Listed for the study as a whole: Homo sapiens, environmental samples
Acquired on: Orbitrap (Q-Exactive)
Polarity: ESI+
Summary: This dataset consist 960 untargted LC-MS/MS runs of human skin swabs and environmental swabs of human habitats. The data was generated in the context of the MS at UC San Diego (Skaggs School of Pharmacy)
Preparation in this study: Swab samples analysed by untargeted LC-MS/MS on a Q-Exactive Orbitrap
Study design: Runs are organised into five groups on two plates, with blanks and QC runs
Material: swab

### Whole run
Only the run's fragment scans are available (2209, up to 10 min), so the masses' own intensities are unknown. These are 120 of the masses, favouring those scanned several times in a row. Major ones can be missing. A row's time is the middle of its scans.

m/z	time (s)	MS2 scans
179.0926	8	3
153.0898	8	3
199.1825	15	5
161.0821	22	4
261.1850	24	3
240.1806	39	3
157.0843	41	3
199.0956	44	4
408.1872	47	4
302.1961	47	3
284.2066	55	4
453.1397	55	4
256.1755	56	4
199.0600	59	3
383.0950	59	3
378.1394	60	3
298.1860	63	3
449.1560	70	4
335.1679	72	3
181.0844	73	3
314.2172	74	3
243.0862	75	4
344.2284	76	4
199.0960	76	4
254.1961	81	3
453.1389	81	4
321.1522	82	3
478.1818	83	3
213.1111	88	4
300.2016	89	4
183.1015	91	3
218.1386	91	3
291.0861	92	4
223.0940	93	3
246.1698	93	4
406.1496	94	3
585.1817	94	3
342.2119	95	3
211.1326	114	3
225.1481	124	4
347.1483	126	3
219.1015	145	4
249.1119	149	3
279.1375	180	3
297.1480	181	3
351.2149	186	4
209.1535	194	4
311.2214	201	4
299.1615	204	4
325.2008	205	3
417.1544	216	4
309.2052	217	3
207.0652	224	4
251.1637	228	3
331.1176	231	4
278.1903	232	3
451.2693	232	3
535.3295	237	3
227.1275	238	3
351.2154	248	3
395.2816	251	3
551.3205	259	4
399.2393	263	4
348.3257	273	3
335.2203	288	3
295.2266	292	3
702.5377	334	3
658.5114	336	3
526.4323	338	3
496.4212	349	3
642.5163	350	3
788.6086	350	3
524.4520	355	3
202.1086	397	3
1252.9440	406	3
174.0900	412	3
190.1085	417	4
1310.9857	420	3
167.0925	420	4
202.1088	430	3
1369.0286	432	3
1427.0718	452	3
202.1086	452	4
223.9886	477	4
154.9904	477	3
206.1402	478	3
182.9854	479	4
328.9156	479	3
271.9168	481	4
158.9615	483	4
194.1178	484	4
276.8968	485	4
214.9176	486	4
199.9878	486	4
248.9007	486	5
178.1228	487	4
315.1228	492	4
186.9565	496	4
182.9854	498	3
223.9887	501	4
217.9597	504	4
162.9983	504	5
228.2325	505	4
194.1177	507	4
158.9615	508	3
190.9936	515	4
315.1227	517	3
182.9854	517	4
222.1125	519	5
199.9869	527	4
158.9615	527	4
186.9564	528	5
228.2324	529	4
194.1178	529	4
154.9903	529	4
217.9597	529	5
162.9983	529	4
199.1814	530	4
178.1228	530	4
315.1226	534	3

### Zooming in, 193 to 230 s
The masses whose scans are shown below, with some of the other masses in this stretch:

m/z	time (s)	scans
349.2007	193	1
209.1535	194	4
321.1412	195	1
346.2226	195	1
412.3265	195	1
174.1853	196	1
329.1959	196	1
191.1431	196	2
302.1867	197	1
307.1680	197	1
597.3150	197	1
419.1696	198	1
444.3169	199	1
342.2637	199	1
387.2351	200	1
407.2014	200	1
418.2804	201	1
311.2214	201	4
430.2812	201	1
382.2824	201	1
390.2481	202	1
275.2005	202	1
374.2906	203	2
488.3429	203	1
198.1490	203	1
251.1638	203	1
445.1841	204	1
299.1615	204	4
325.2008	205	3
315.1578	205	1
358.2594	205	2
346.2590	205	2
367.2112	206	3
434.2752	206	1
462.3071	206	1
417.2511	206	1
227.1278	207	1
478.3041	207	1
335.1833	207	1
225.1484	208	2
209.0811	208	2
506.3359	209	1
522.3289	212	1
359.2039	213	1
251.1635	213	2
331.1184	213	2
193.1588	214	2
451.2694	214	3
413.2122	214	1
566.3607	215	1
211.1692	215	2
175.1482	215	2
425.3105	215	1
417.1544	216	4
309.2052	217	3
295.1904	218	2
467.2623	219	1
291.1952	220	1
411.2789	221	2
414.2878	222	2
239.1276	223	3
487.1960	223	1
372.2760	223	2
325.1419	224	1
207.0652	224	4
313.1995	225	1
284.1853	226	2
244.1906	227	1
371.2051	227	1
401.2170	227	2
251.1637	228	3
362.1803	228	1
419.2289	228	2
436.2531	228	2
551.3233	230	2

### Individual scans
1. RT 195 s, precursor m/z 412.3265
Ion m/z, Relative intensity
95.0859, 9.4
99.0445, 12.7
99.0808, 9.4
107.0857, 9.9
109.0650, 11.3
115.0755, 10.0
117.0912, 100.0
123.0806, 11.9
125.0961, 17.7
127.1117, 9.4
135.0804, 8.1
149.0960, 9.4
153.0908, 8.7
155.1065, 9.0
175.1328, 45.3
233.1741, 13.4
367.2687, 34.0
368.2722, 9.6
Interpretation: Neutral losses: C2H7N to 367.2687. Ion formula probably C20H46NO7+.
Candidates for C20H42O7 [M+NH4]+, with the chance of each:
  CCOCC(C)OCC(C)OCC(C)OCC(C)OCC(C)OCC(C)O (21%)
  CCOC(C)COC(C)COC(C)COC(C)COC(C)COC(C)CO (9%)
  something else (70%)

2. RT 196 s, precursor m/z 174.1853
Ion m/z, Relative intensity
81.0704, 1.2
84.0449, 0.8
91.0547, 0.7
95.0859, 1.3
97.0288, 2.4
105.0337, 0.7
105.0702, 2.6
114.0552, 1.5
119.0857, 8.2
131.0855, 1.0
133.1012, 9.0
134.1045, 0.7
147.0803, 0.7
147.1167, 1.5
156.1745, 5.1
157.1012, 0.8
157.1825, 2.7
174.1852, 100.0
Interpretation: Neutral losses: H2O to 156.1745. Ion formula probably C10H24NO+.

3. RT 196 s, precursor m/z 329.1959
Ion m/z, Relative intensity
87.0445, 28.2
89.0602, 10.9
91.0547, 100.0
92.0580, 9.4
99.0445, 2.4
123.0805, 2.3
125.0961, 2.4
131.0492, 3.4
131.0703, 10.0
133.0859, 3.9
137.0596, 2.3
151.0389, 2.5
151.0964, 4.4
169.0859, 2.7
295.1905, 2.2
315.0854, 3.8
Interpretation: [M+H]+ of C17H28O6; best candidate, uncertain: OCCOCCOCCOCCOCCOCc1ccccc1.
Candidates for C17H28O6 [M+H]+, with the chance of each:
  OCCOCCOCCOCCOCCOCc1ccccc1 (59%)
  something else (41%)

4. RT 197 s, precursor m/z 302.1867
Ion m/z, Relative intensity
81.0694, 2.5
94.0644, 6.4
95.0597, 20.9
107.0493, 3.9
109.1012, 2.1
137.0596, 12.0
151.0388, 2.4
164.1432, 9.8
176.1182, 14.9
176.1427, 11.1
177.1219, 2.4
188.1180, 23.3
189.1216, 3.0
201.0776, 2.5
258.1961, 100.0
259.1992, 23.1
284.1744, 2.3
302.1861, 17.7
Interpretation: Neutral losses: CO2 to 258.1961. Fragments with one fitting formula: 164.1432 C11H18N+, 94.0644 C6H8N+. Ranked ion formulas (unconfirmed): C17H24N3O2+ 0.72. If right, neutral C17H23N3O2, [M+H]+.

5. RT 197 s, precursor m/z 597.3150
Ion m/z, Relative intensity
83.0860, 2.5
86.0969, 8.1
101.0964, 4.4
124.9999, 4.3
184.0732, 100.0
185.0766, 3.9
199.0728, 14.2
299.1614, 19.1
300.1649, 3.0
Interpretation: Fragments with one fitting formula: 86.0969 C5H12N+. Ranked ion formulas (unconfirmed): C31H46N2NaO8+ 0.10.

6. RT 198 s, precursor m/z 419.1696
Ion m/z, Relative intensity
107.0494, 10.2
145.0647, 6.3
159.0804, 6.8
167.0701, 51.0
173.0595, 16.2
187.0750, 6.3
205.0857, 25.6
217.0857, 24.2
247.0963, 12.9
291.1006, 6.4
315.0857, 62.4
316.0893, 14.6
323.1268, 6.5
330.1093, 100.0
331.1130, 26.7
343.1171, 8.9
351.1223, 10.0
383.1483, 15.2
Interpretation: Neutral losses: 2 H2O to 383.1483. [M+H]+ of C22H26O8; probably syringaresinol, COc1cc(C2OCC3C(c4cc(OC)c(O)c(OC)c4)OCC23)cc(OC)c1O or a near isomer.
Candidates for C22H26O8 [M+H]+, with the chance of each:
  syringaresinol, COc1cc(C2OCC3C(c4cc(OC)c(O)c(OC)c4)OCC23)cc(OC)c1O (33%)
  something else (67%)

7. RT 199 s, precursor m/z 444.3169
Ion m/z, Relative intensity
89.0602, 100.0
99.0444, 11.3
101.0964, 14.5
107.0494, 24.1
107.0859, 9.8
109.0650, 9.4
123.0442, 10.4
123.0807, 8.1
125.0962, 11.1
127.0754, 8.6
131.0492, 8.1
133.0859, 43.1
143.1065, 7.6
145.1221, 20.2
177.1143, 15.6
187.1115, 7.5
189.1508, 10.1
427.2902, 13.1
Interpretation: Neutral losses: NH3 to 427.2902. Likely formula C20H42O9 ([M+NH4]+, ion C20H46NO9+). A better scan would help confirm this.

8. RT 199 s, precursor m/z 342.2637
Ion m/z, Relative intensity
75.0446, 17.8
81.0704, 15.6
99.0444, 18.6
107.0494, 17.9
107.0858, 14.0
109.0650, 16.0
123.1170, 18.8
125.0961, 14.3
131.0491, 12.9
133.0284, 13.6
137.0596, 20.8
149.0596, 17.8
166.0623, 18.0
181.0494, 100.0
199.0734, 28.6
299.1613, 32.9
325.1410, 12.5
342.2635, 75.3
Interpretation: Ion formula probably C19H36NO4+.

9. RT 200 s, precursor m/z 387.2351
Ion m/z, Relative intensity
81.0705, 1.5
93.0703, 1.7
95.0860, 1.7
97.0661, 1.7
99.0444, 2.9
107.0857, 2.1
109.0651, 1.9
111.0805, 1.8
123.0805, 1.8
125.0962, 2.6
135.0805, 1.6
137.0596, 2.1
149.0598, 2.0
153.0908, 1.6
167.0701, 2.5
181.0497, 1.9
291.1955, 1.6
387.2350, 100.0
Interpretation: Likely formula C18H36O7 ([M+Na]+, ion C18H36NaO7+). Another ion of the same compound would help confirm this.

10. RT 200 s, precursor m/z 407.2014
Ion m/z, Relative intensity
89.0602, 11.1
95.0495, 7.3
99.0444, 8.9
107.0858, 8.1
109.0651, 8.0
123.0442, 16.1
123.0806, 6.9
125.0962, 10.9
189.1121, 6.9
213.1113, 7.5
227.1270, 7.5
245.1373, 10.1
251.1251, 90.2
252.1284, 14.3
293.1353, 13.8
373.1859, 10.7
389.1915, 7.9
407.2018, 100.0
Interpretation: Fragments with one fitting formula: 125.0962 C8H13O+, 123.0442 C7H7O2+, 107.0858 C8H11+, 99.0444 C5H7O2+, 89.0602 C4H9O2+.

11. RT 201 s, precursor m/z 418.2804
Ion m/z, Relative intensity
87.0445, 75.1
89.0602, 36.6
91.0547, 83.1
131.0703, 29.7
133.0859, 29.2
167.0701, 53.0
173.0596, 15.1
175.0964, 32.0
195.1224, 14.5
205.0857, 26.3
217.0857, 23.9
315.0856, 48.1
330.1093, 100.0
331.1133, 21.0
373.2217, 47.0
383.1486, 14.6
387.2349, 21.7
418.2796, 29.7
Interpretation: Neutral losses: C2H7N to 373.2217. Fragments with one fitting formula: 133.0859 C6H13O3+, 131.0703 C6H11O3+, 91.0547 C7H7+, 89.0602 C4H9O2+, 87.0445 C4H7O2+.

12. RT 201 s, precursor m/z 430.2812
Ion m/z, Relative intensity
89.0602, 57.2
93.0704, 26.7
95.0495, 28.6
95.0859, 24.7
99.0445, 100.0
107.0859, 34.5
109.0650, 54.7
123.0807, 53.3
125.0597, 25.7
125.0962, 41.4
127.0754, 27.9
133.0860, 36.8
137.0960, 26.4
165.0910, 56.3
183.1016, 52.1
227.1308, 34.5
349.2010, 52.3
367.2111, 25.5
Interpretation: Ion formula probably C22H40NO7+. A better scan would help confirm this.

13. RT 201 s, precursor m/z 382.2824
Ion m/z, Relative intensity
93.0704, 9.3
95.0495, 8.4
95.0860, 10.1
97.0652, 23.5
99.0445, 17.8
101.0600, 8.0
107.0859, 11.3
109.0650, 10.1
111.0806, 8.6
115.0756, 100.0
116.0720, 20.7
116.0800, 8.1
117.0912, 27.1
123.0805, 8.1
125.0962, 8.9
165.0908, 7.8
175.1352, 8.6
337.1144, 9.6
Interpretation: Fragments with one fitting formula: 117.0912 C6H13O2+, 115.0756 C6H11O2+, 107.0859 C8H11+, 99.0445 C5H7O2+, 97.0652 C6H9O+.

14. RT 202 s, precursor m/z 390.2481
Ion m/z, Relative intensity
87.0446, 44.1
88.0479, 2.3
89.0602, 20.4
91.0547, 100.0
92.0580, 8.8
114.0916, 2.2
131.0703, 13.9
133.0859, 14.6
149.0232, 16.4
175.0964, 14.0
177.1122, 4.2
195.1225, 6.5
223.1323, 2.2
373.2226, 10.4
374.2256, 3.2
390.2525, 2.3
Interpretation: Neutral losses: NH3 to 373.2226. Likely OCCOCCOCCOCCOCCOCCOCc1ccccc1 (C19H32O7, [M+NH4]+). Class: Benzene and substituted derivatives.
Candidates for C19H32O7 [M+NH4]+, with the chance of each:
  OCCOCCOCCOCCOCCOCCOCc1ccccc1 (73%)
  something else (27%)

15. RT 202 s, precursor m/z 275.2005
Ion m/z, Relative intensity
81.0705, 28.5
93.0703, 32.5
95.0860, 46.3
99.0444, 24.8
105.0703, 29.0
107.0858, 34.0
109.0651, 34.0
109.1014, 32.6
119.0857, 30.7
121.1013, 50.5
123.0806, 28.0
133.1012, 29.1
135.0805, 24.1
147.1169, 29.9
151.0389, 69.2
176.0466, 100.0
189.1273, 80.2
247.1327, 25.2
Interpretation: Composition C18H27O2+; not identified further.

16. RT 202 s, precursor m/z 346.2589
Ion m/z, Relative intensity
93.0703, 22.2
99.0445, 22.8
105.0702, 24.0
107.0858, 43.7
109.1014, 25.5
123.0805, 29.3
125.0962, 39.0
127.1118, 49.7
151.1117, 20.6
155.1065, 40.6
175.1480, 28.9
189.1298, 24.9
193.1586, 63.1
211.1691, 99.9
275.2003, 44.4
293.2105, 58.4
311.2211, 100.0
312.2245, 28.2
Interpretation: Neutral losses: H2O + NH3 to 311.2211. Likely formula C18H32O5 ([M+NH4]+, ion C18H36NO5+).

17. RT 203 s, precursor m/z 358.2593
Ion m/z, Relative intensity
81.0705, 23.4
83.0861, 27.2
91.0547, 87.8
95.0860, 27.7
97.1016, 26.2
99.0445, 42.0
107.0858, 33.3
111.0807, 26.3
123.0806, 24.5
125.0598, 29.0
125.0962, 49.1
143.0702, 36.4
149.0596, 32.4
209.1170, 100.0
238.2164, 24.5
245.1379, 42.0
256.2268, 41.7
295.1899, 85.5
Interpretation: Ion formula probably C19H36NO5+. A better scan would help confirm this.

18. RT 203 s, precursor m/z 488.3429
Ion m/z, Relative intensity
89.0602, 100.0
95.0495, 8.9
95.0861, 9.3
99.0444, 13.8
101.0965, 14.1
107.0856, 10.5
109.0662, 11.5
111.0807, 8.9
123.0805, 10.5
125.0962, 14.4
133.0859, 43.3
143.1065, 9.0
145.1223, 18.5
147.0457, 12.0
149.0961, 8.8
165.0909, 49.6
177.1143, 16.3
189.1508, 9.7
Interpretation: Likely formula C22H46O10 ([M+NH4]+, ion C22H50NO10+). Class: Organooxygen compounds.
Candidates for C22H46O10 [M+NH4]+, with the chance of each:
  CCCCOCCOCCOCCOCCOCCOCCOCCOCCOCCO (38%)
  CC(C)COCCOCCOCCOCCOCCOCCOCCOCCOCCO (4%)
  CCC(C)OCCOCCOCCOCCOCCOCCOCCOCCOCCO (3%)
  something else (55%)

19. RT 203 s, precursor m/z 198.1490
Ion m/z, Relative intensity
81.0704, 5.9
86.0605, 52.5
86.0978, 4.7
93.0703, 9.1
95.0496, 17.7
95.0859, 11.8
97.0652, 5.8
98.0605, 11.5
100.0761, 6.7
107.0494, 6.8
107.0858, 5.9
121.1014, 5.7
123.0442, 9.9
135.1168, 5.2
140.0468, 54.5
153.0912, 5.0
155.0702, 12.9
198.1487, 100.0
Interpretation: Neutral losses: C3H9NO2 to 107.0858. Composition C11H20NO2+; not identified further.

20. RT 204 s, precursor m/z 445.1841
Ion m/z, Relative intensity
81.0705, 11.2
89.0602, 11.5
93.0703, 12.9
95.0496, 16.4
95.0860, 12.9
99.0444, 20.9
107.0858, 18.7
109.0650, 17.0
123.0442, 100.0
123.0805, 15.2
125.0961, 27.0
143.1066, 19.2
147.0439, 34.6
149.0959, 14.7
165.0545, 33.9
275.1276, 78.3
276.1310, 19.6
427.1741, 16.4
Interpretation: Neutral losses: H2O to 427.1741. Fragments with one fitting formula: 143.1066 C8H15O2+, 125.0961 C8H13O+, 123.0442 C7H7O2+, 107.0858 C8H11+, 99.0444 C5H7O2+. Ranked ion formulas (unconfirmed): C24H29O8+ 0.82; C18H30N4O7P+ 0.10.

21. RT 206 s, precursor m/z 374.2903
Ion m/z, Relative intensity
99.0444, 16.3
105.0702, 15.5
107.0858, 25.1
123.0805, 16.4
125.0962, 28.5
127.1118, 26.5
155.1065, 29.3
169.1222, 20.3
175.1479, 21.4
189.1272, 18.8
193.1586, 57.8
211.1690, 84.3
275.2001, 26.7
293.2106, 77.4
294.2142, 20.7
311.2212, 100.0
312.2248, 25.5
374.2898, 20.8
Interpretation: Ion formula probably C20H40NO5+. A better scan would help confirm this.

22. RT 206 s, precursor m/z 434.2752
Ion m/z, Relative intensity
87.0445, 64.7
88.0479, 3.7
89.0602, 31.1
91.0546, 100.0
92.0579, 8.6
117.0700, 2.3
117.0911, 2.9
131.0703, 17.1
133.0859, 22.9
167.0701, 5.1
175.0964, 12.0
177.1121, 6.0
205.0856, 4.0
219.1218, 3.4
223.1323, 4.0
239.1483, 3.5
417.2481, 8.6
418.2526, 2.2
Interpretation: Likely OCCOCCOCCOCCOCCOCCOCCOCc1ccccc1 (C21H36O8, [M+NH4]+). Class: Benzene and substituted derivatives.
Candidates for C21H36O8 [M+NH4]+, with the chance of each:
  OCCOCCOCCOCCOCCOCCOCCOCc1ccccc1 (73%)
  something else (27%)

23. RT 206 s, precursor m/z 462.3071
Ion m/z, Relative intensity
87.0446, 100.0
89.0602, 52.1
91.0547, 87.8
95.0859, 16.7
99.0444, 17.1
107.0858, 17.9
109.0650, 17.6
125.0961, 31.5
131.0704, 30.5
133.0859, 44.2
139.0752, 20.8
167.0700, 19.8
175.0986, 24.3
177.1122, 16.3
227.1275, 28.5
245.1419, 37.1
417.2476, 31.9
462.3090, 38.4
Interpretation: Ion formula probably C23H44NO8+. Another ion of the same compound would help confirm this.

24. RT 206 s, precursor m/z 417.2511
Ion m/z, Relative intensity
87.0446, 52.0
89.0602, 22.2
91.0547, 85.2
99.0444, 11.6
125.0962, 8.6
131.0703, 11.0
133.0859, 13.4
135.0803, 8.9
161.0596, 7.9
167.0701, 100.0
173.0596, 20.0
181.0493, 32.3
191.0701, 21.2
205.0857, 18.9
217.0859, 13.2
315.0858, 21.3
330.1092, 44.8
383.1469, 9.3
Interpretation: Fragments with one fitting formula: 133.0859 C6H13O3+, 99.0444 C5H7O2+, 91.0547 C7H7+, 89.0602 C4H9O2+, 87.0446 C4H7O2+.

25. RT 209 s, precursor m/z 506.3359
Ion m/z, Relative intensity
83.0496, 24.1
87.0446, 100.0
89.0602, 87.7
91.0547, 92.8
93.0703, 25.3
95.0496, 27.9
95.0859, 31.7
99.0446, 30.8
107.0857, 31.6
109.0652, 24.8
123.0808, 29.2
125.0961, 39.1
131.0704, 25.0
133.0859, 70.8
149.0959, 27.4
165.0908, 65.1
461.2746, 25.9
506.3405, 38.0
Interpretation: Fragments with one fitting formula: 133.0859 C6H13O3+, 125.0961 C8H13O+, 91.0547 C7H7+, 89.0602 C4H9O2+, 87.0446 C4H7O2+.

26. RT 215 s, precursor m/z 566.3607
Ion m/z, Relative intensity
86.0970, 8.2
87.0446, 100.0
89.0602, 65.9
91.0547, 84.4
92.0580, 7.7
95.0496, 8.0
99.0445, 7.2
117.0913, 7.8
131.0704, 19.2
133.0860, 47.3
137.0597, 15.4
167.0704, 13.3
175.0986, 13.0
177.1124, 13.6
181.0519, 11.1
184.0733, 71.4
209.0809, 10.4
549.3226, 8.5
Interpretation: Fragments with one fitting formula: 133.0860 C6H13O3+, 131.0704 C6H11O3+, 91.0547 C7H7+, 89.0602 C4H9O2+, 87.0446 C4H7O2+.

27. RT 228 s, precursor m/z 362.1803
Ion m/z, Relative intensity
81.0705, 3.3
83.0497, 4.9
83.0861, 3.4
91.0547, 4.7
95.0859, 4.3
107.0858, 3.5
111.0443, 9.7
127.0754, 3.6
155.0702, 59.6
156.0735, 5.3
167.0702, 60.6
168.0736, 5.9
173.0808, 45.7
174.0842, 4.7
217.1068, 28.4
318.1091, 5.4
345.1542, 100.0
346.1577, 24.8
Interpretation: Likely formula C16H24O8 ([M+NH4]+, ion C16H28NO8+).
Candidates for C16H24O8 [M+NH4]+, with the chance of each:
  1,4,11,14-tetraoxacycloicosane-5,10,15,20-tetrone, O=C1CCCCC(=O)OCCOC(=O)CCCCC(=O)OCCO1 (53%)
  1,6,11,16-tetraoxacycloicosane-2,5,12,15-tetrone, O=C1CCC(=O)OCCCCOC(=O)CCC(=O)OCCCCO1 (3%)
  something else (44%)

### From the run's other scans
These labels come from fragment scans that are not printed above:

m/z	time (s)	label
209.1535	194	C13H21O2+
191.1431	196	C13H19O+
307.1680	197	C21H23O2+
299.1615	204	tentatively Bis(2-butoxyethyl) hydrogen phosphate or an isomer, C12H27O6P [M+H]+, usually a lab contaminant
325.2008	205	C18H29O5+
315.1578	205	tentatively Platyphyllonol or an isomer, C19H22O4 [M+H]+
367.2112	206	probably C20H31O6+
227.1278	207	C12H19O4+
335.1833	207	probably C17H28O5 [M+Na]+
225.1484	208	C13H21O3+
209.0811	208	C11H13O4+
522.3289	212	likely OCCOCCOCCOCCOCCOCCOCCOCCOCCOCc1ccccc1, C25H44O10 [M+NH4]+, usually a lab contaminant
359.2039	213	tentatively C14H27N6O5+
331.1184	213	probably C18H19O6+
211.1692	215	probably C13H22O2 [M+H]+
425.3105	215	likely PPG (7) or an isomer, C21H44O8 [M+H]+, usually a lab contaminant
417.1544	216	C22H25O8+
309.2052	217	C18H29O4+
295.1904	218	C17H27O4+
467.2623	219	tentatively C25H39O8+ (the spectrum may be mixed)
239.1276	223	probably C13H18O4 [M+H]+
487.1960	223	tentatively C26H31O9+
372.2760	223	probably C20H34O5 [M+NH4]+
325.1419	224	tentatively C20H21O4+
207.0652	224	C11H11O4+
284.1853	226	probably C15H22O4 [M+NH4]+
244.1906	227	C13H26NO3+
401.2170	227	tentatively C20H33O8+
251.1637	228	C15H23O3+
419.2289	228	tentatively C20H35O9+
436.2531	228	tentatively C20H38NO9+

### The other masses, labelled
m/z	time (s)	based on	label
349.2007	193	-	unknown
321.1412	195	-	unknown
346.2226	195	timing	probably [M+NH4]+ of the molecule that gives 329.1959 (tentatively OCCOCCOCCOCCOCCOCc1ccccc1), usually a lab contaminant
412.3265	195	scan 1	tentatively C20H46NO7+
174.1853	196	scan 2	tentatively C10H24NO+
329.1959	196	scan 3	tentatively OCCOCCOCCOCCOCCOCc1ccccc1, C17H28O6 [M+H]+, usually a lab contaminant
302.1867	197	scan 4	unknown
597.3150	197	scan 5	unknown
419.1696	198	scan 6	likely syringaresinol or an isomer, C22H26O8 [M+H]+
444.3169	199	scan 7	probably C20H42O9 [M+NH4]+, in a PEG-type series, so probably a contaminant
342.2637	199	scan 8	tentatively C19H36NO4+
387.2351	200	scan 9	probably C18H36O7 [M+Na]+
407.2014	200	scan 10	unknown
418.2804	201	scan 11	unknown
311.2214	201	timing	probably [M+H-H2O]+ of the molecule that gives 346.2590 (C18H32O5)
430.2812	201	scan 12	tentatively C22H40NO7+
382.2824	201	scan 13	unknown
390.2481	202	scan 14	likely OCCOCCOCCOCCOCCOCCOCc1ccccc1, C19H32O7 [M+NH4]+, usually a lab contaminant
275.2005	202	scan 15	C18H27O2+
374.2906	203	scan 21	tentatively C20H40NO5+
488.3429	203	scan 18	probably C22H46O10 [M+NH4]+, in a PEG-type series, so probably a contaminant
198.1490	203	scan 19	C11H20NO2+
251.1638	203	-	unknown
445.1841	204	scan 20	unknown
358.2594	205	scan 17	tentatively C19H36NO5+
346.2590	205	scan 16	probably C18H32O5 [M+NH4]+
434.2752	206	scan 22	likely OCCOCCOCCOCCOCCOCCOCCOCc1ccccc1, C21H36O8 [M+NH4]+, usually a lab contaminant
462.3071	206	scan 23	tentatively C23H44NO8+
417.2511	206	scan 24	unknown
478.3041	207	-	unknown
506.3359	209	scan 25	unknown
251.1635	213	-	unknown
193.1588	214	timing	probably [M+H-H2O]+ of the molecule that gives 211.1692 (C13H22O2)
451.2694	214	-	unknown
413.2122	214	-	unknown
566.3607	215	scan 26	unknown
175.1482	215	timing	probably [M+H-2H2O]+ of the molecule that gives 211.1692 (C13H22O2)
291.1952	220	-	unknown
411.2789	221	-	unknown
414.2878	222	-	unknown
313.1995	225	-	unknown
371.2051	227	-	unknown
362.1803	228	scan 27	probably C16H24O8 [M+NH4]+
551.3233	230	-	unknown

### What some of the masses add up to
- At 196 s, 2 masses probably come from one molecule, tentatively OCCOCCOCCOCCOCCOCc1ccccc1 (C17H28O6), usually a lab contaminant: 329.1959 [M+H]+ and 346.2226 [M+NH4]+.
- At 205 s, 2 masses probably come from one molecule, C18H32O5: 346.2590 [M+NH4]+ and 311.2214 [M+H-H2O]+.
- At 215 s, 3 masses probably come from one molecule, C13H22O2: 211.1692 [M+H]+, 193.1588 [M+H-H2O]+ and 175.1482 [M+H-2H2O]+.